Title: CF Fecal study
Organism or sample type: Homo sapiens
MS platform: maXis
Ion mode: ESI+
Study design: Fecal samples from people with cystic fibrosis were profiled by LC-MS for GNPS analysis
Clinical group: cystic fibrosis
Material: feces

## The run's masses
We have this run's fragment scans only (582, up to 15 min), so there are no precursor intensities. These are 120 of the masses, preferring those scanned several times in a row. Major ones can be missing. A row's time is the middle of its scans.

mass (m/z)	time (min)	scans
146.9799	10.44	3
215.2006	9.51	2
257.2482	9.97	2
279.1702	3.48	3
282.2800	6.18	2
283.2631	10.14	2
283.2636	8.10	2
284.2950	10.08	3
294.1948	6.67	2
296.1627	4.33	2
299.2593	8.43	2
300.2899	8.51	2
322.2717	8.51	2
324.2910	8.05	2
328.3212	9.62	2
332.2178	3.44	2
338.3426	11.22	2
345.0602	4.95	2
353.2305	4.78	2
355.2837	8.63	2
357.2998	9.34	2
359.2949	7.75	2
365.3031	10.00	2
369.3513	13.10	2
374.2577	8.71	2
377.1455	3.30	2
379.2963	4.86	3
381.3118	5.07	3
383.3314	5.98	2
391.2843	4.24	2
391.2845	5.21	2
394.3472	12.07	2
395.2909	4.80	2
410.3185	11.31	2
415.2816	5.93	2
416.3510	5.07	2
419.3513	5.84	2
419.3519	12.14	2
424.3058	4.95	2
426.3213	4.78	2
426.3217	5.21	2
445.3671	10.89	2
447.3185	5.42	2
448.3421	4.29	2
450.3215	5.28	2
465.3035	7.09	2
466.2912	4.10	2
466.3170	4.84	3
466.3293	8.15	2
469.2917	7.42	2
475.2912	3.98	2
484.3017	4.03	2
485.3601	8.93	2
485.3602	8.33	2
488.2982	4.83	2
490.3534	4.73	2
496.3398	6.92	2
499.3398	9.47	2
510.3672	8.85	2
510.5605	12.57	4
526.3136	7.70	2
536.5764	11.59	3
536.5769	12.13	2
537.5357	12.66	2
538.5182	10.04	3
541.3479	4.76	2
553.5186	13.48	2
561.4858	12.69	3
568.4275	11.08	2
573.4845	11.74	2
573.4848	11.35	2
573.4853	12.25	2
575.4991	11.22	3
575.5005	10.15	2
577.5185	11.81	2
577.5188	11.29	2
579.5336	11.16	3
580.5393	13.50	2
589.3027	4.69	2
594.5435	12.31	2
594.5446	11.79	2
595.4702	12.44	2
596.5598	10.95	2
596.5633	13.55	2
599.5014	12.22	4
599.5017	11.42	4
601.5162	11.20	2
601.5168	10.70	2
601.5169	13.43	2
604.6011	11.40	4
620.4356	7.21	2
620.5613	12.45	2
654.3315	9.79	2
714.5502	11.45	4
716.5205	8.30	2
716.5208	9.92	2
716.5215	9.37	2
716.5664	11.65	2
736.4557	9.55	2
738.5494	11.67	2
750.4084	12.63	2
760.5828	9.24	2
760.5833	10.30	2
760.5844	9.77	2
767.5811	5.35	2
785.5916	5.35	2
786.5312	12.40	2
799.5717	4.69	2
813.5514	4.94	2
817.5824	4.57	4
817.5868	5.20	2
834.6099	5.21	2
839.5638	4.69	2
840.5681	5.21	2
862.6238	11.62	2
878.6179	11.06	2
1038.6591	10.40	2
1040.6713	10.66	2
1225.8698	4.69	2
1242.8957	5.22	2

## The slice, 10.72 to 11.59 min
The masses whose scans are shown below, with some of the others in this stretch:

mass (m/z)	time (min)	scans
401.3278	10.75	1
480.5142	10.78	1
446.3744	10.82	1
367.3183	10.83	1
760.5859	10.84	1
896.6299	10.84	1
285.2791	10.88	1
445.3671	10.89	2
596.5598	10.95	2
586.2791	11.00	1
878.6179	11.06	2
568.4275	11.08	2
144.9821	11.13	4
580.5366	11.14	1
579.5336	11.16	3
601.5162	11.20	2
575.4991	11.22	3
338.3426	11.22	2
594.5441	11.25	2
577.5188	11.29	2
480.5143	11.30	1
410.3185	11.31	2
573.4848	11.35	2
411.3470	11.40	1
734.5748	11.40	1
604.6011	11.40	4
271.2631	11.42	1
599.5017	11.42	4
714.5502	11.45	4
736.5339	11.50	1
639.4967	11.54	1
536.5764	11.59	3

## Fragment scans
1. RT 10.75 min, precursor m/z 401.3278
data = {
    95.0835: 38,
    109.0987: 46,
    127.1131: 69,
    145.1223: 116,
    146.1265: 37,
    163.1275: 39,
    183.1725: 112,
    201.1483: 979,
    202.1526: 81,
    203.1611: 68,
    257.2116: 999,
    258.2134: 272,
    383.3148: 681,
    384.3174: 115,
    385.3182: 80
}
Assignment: Likely formula C23H44O5 ([M+H]+, ion C23H45O5+). Class: Glycerolipids.
Peaks:
383.3148: C23H43O4+
257.2116: C15H29O3+
201.1483: C11H21O3+
145.1223: C8H17O2+

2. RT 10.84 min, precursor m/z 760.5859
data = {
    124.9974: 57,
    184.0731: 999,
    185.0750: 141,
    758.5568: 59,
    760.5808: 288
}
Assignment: Likely formula C42H82NO8P ([M+H]+, ion C42H83NO8P+). Class: Glycerophospholipids.
Peaks:
760.5808: precursor
184.0731: C5H15NO4P+

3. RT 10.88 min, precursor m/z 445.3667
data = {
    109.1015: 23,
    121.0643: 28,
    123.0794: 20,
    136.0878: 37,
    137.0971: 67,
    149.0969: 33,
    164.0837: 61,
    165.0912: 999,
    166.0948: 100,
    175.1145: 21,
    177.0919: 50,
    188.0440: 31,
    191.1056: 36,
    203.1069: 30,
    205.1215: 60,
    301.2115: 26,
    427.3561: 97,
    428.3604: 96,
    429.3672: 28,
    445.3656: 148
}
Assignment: Ion formula C29H49O3+; adduct and structure open. Class: Prenol lipids.
Peaks:
445.3656: precursor
427.3561: C29H47O2+
205.1215: C13H17O2+
177.0919: C11H13O2+
165.0912: C10H13O2+

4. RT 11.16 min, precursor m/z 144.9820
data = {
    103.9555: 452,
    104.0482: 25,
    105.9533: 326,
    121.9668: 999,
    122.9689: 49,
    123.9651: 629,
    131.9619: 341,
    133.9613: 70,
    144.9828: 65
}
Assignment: Likely inorganic or metal-containing ion.

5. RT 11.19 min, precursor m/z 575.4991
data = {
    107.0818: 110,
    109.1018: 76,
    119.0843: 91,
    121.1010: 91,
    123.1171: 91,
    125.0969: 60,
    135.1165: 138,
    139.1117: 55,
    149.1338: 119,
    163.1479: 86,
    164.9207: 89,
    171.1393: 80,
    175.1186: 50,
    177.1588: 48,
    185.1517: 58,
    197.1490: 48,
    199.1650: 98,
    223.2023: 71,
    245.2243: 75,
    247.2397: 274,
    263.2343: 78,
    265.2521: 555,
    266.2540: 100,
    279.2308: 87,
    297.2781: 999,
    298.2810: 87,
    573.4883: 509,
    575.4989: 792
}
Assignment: Likely formula C35H68O4 ([M+Na]+, ion C35H68NaO4+). Class: Fatty Acyls.
Peaks:
575.4989: precursor
297.2781: C19H37O2+
265.2521: C18H33O+
263.2343: C16H32NaO+
223.2023: C13H28NaO+
163.1479: C12H19+
139.1117: C9H15O+
135.1165: C10H15+
125.0969: C8H13O+
123.1171: C9H15+
121.1010: C9H13+
109.1018: C8H13+
Chance of each structure for C35H68O4 [M+Na]+:
8% 3-hexadecanoyloxypropyl hexadecanoate, CCCCCCCCCCCCCCCC(=O)OCCCOC(=O)CCCCCCCCCCCCCCC
5% 2-hexadecanoyloxypropyl hexadecanoate, CCCCCCCCCCCCCCCC(=O)OCC(C)OC(=O)CCCCCCCCCCCCCCC
5% methyl 18-hexadecanoyloxyoctadecanoate, CCCCCCCCCCCCCCCC(=O)OCCCCCCCCCCCCCCCCCC(=O)OC
82% not listed

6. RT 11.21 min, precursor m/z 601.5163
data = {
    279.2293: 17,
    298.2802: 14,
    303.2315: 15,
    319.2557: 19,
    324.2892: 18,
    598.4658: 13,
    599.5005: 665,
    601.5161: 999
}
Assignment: Ion formula C37H70NaO4+; adduct and structure open. Another ion of the same compound would help confirm this.

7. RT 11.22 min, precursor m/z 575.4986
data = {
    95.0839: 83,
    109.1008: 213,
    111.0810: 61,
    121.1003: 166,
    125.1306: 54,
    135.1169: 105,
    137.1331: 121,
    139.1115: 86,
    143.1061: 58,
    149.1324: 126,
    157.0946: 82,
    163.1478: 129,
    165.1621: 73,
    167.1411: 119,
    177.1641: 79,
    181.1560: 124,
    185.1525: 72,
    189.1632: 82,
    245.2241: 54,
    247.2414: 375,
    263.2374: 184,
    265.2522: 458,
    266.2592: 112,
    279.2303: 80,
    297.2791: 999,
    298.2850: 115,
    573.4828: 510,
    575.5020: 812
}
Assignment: Likely formula C35H68O4 ([M+Na]+, ion C35H68NaO4+). Class: Fatty Acyls.
Peaks:
575.5020: precursor
297.2791: C19H37O2+
265.2522: C18H33O+
263.2374: C18H31O+
247.2414: C18H31+
189.1632: C14H21+
185.1525: C11H21O2+
181.1560: C10H22NaO+
177.1641: C13H21+
167.1411: C9H20NaO+
163.1478: C12H19+
149.1324: C11H17+
143.1061: C8H15O2+
139.1115: C9H15O+
137.1331: C10H17+
135.1169: C10H15+
121.1003: C9H13+
111.0810: C7H11O+
109.1008: C8H13+
Chance of each structure for C35H68O4 [M+Na]+:
8% 3-hexadecanoyloxypropyl hexadecanoate, CCCCCCCCCCCCCCCC(=O)OCCCOC(=O)CCCCCCCCCCCCCCC
5% 2-hexadecanoyloxypropyl hexadecanoate, CCCCCCCCCCCCCCCC(=O)OCC(C)OC(=O)CCCCCCCCCCCCCCC
5% methyl 18-hexadecanoyloxyoctadecanoate, CCCCCCCCCCCCCCCC(=O)OCCCCCCCCCCCCCCCCCC(=O)OC
82% not listed

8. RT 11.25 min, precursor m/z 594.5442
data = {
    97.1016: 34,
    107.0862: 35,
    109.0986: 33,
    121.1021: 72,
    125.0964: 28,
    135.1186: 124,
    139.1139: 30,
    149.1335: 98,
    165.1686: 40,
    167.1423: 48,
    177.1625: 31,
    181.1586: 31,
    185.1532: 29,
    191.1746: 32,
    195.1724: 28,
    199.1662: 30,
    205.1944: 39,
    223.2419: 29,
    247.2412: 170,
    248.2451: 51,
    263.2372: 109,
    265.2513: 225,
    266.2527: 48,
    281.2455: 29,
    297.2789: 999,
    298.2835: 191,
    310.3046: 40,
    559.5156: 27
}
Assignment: Likely formula C37H68O4 ([M+NH4]+, ion C37H72NO4+).
Peaks:
297.2789: C19H37O2+
265.2513: C18H33O+
263.2372: C18H31O+
247.2412: C18H31+
167.1423: C11H19O+
121.1021: C9H13+
Chance of each structure for C37H68O4 [M+NH4]+:
25% methyl (Z,12R)-12-[(Z)-octadec-9-enoyl]oxyoctadec-9-enoate, CCCCCCCCC=CCCCCCCCC(=O)OC(CC=CCCCCCCCC(=O)OC)CCCCCC
8% 9-[(9Z,12Z)-octadeca-9,12-dienoyl]oxynonadecanoic acid, CCCCCC=CCC=CCCCCCCCC(=O)OC(CCCCCCCCCC)CCCCCCCC(=O)O
67% not listed

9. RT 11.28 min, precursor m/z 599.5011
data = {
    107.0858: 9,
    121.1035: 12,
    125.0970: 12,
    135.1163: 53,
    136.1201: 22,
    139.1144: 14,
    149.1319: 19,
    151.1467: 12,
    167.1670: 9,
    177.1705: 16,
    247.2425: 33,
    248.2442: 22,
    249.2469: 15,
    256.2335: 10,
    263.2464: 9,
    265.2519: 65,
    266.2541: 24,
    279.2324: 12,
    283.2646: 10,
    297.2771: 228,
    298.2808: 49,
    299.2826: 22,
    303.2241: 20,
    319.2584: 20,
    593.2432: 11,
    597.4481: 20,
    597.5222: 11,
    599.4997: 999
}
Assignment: Likely formula C37H68O4 ([M+Na]+, ion C37H68NaO4+). This scan alone may not settle the call.
Peaks:
599.4997: precursor
297.2771: C19H37O2+
283.2646: C18H35O2+
279.2324: C18H31O2+
265.2519: C18H33O+
247.2425: C18H31+
149.1319: C11H17+
135.1163: C10H15+
125.0970: C8H13O+
Chance of each structure for C37H68O4 [M+Na]+:
11% CCCCCC=CCC=CCCCCCCCC(=O)OC(C)COC(=O)CCCCCCCCCCCCCCC
3% [(Z)-octadec-9-enoyl]oxymethyl (Z)-octadec-9-enoate, CCCCCCCCC=CCCCCCCCC(=O)OCOC(=O)CCCCCCCC=CCCCCCCCC
3% 3-hexadecanoyloxypropyl (9Z,12Z)-octadeca-9,12-dienoate, CCCCCC=CCC=CCCCCCCCC(=O)OCCCOC(=O)CCCCCCCCCCCCCCC
83% not listed

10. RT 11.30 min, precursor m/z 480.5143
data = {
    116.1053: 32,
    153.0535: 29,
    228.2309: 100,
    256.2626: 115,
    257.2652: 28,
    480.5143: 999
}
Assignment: Ion formula C32H66NO+; adduct and structure open. Class: Fatty Acyls.
Peaks:
480.5143: precursor
256.2626: C16H34NO+
228.2309: C14H30NO+

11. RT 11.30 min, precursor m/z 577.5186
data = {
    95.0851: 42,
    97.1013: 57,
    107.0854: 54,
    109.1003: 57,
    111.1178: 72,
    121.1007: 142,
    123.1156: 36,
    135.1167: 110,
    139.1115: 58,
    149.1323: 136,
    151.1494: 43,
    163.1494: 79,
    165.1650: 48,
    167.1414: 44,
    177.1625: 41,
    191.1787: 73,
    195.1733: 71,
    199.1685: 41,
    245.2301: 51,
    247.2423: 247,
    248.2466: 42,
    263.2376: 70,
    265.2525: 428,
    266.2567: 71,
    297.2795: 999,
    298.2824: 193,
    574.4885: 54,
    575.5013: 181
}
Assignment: Comes out with scan 8, and the two masses fit one molecule, C37H68O4, as [M+NH4]+ there and [M+H]+ here. The ion is then C37H69O4+.
Peaks:
297.2795: C19H37O2+
265.2525: C18H33O+
263.2376: C18H31O+
247.2423: C18H31+
199.1685: C12H23O2+
195.1733: C13H23O+
191.1787: C14H23+
149.1323: C11H17+
139.1115: C9H15O+
135.1167: C10H15+
121.1007: C9H13+
109.1003: C8H13+
107.0854: C8H11+
97.1013: C7H13+
95.0851: C7H11+

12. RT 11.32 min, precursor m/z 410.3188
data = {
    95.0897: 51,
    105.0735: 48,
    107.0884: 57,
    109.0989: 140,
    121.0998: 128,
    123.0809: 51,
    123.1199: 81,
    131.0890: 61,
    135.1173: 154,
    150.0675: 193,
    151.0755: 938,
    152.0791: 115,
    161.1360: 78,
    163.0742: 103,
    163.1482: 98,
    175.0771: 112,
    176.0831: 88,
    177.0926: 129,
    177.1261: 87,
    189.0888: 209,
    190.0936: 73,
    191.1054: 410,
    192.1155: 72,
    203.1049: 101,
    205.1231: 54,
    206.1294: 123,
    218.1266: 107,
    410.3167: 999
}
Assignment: Small ions: 163.1482 C12H19+, 135.1173 C10H15+, 123.0809 C8H11O+.

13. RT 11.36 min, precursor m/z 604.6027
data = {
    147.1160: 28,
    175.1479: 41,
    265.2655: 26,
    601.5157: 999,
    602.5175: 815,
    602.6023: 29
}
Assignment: Likely inorganic or metal-containing ion. This scan alone may not settle the call.

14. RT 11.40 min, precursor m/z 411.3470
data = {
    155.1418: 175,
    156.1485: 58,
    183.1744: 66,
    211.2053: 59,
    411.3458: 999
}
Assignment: Ion formula probably C25H47O4+.

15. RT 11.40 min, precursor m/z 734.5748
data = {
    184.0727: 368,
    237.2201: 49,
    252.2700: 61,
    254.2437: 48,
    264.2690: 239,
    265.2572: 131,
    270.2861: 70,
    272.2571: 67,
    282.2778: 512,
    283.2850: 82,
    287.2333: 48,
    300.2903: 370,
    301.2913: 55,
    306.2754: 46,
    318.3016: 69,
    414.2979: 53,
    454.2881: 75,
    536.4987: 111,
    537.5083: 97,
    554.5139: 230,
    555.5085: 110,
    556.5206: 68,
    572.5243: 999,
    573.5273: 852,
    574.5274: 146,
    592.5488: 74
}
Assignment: Formula C40H79NO10 ([M+H]+), rings plus double bonds: 2. No structure assigned.
Peaks:
573.5273: C38H69O3+
572.5243: C34H70NO5+
554.5139: C34H68NO4+
318.3016: C18H40NO3+
300.2903: C18H38NO2+
282.2778: C18H36NO+
272.2571: C16H34NO2+
264.2690: C18H34N+
252.2700: C17H34N+
237.2201: C16H29O+

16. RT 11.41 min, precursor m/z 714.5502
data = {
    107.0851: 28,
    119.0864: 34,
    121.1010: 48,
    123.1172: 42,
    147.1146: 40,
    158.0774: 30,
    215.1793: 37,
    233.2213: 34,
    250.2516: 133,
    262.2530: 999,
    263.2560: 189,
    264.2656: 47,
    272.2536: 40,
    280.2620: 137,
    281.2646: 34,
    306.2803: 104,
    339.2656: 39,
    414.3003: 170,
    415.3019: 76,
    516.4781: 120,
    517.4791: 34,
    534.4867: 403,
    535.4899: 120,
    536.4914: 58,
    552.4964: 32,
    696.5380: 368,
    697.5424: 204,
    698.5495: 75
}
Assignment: Tentatively the lipid HexCer 34:2;O3 (C40H75NO9, [M+H]+).
Peaks:
696.5380: C40H74NO8+
534.4867: C34H64NO3+
516.4781: C34H62NO2+
306.2803: C20H36NO+
280.2620: C18H34NO+
262.2530: C18H32N+
250.2516: C17H32N+
123.1172: C9H15+
121.1010: C9H13+

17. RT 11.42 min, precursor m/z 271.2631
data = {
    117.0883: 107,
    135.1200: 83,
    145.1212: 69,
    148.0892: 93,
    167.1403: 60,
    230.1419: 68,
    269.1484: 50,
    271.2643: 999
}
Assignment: Ion formula probably C17H35O2+. This scan alone may not settle the call.

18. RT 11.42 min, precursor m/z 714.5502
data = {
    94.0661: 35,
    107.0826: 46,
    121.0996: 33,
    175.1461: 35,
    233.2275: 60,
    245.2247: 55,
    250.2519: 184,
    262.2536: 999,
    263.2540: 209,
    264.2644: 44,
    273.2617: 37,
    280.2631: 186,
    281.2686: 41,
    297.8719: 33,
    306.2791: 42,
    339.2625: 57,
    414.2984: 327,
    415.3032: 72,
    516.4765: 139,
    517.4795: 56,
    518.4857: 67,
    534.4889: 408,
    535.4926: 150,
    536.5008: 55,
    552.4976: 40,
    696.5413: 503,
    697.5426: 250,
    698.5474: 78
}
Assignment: Tentatively the lipid HexCer 34:2;O3 (C40H75NO9, [M+H]+).
Peaks:
696.5413: C40H74NO8+
552.4976: C34H66NO4+
536.5008: C34H66NO3+
534.4889: C34H64NO3+
516.4765: C34H62NO2+
306.2791: C20H36NO+
280.2631: C18H34NO+
262.2536: C18H32N+
250.2519: C17H32N+
233.2275: C17H29+

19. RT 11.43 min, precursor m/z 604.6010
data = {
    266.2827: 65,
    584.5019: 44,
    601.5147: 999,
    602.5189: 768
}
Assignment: Likely inorganic or metal-containing ion. This scan alone may not settle the call.

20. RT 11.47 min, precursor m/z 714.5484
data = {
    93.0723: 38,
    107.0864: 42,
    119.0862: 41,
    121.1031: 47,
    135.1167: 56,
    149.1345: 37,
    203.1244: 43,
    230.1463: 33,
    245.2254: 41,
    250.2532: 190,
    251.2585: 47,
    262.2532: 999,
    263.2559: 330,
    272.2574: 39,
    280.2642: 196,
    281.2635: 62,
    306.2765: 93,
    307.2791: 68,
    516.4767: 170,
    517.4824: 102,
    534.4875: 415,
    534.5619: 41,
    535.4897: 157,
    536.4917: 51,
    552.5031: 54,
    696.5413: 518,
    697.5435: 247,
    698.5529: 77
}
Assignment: Tentatively the lipid HexCer 34:2;O3 (C40H75NO9, [M+H]+).
Peaks:
696.5413: C40H74NO8+
534.5619: C36H72NO+
534.4875: C34H64NO3+
517.4824: C31H65O5+
516.4767: C34H62NO2+
280.2642: C18H34NO+
262.2532: C18H32N+
250.2532: C17H32N+
245.2254: C18H29+
135.1167: C10H15+
119.0862: C9H11+
107.0864: C8H11+

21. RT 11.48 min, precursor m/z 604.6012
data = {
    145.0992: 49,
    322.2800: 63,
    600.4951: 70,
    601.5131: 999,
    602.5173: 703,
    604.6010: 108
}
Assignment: Likely inorganic or metal-containing ion.

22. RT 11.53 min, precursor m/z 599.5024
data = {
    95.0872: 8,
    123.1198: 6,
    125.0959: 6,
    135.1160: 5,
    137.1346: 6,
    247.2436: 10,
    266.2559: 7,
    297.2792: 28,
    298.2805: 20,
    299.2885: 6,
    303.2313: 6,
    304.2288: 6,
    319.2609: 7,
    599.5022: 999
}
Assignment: Ion formula probably C39H67O4+.

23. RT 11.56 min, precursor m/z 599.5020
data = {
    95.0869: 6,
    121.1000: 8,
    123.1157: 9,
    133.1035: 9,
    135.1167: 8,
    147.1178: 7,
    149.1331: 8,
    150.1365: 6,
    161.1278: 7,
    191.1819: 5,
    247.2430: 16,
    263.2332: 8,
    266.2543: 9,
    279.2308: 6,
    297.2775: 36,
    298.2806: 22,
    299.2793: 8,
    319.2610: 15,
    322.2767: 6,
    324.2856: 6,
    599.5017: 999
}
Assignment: Ion formula probably C39H67O4+.

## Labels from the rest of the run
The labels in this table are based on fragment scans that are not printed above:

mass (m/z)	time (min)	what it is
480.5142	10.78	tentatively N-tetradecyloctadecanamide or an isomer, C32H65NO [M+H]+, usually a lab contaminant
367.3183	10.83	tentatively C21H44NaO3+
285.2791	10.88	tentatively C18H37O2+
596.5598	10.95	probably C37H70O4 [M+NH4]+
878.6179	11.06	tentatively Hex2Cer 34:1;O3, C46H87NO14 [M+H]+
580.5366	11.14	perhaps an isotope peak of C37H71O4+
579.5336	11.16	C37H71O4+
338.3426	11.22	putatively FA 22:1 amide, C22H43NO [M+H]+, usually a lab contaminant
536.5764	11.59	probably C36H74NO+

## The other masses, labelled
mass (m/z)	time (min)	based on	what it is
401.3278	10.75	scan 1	probably C23H44O5 [M+H]+
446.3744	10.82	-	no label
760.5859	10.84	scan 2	probably C42H82NO8P [M+H]+
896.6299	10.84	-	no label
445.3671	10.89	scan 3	C29H49O3+
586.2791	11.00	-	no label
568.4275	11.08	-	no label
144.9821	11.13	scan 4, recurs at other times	probably an inorganic or metal-containing ion (perhaps background, or a peak's tail)
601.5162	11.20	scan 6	probably C37H70NaO4+
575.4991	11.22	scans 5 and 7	probably C35H68O4 [M+Na]+
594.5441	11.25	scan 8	probably C37H68O4 [M+NH4]+
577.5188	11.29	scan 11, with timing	probably [M+H]+ of the molecule that gives 594.5441 (C37H68O4)
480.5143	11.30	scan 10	C32H66NO+
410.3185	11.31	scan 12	no label
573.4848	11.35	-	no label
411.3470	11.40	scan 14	tentatively C25H47O4+
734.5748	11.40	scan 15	probably C40H79NO10 [M+H]+
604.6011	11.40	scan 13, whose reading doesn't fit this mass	no label
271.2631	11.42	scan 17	tentatively C17H35O2+
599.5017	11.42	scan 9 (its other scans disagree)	probably C37H68O4 [M+Na]+
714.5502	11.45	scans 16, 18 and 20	tentatively HexCer 34:2;O3, C40H75NO9 [M+H]+
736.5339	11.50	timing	probably [M+Na]+ of the molecule that gives 714.5502 (tentatively HexCer 34:2;O3)
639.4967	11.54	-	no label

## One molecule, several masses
- At 11.25 min, 2 masses probably come from one molecule, C37H68O4: 594.5441 [M+NH4]+ and 577.5188 [M+H]+.
- At 11.45 min, 2 masses probably come from one molecule, tentatively HexCer 34:2;O3 (C40H75NO9): 714.5502 [M+H]+ and 736.5339 [M+Na]+.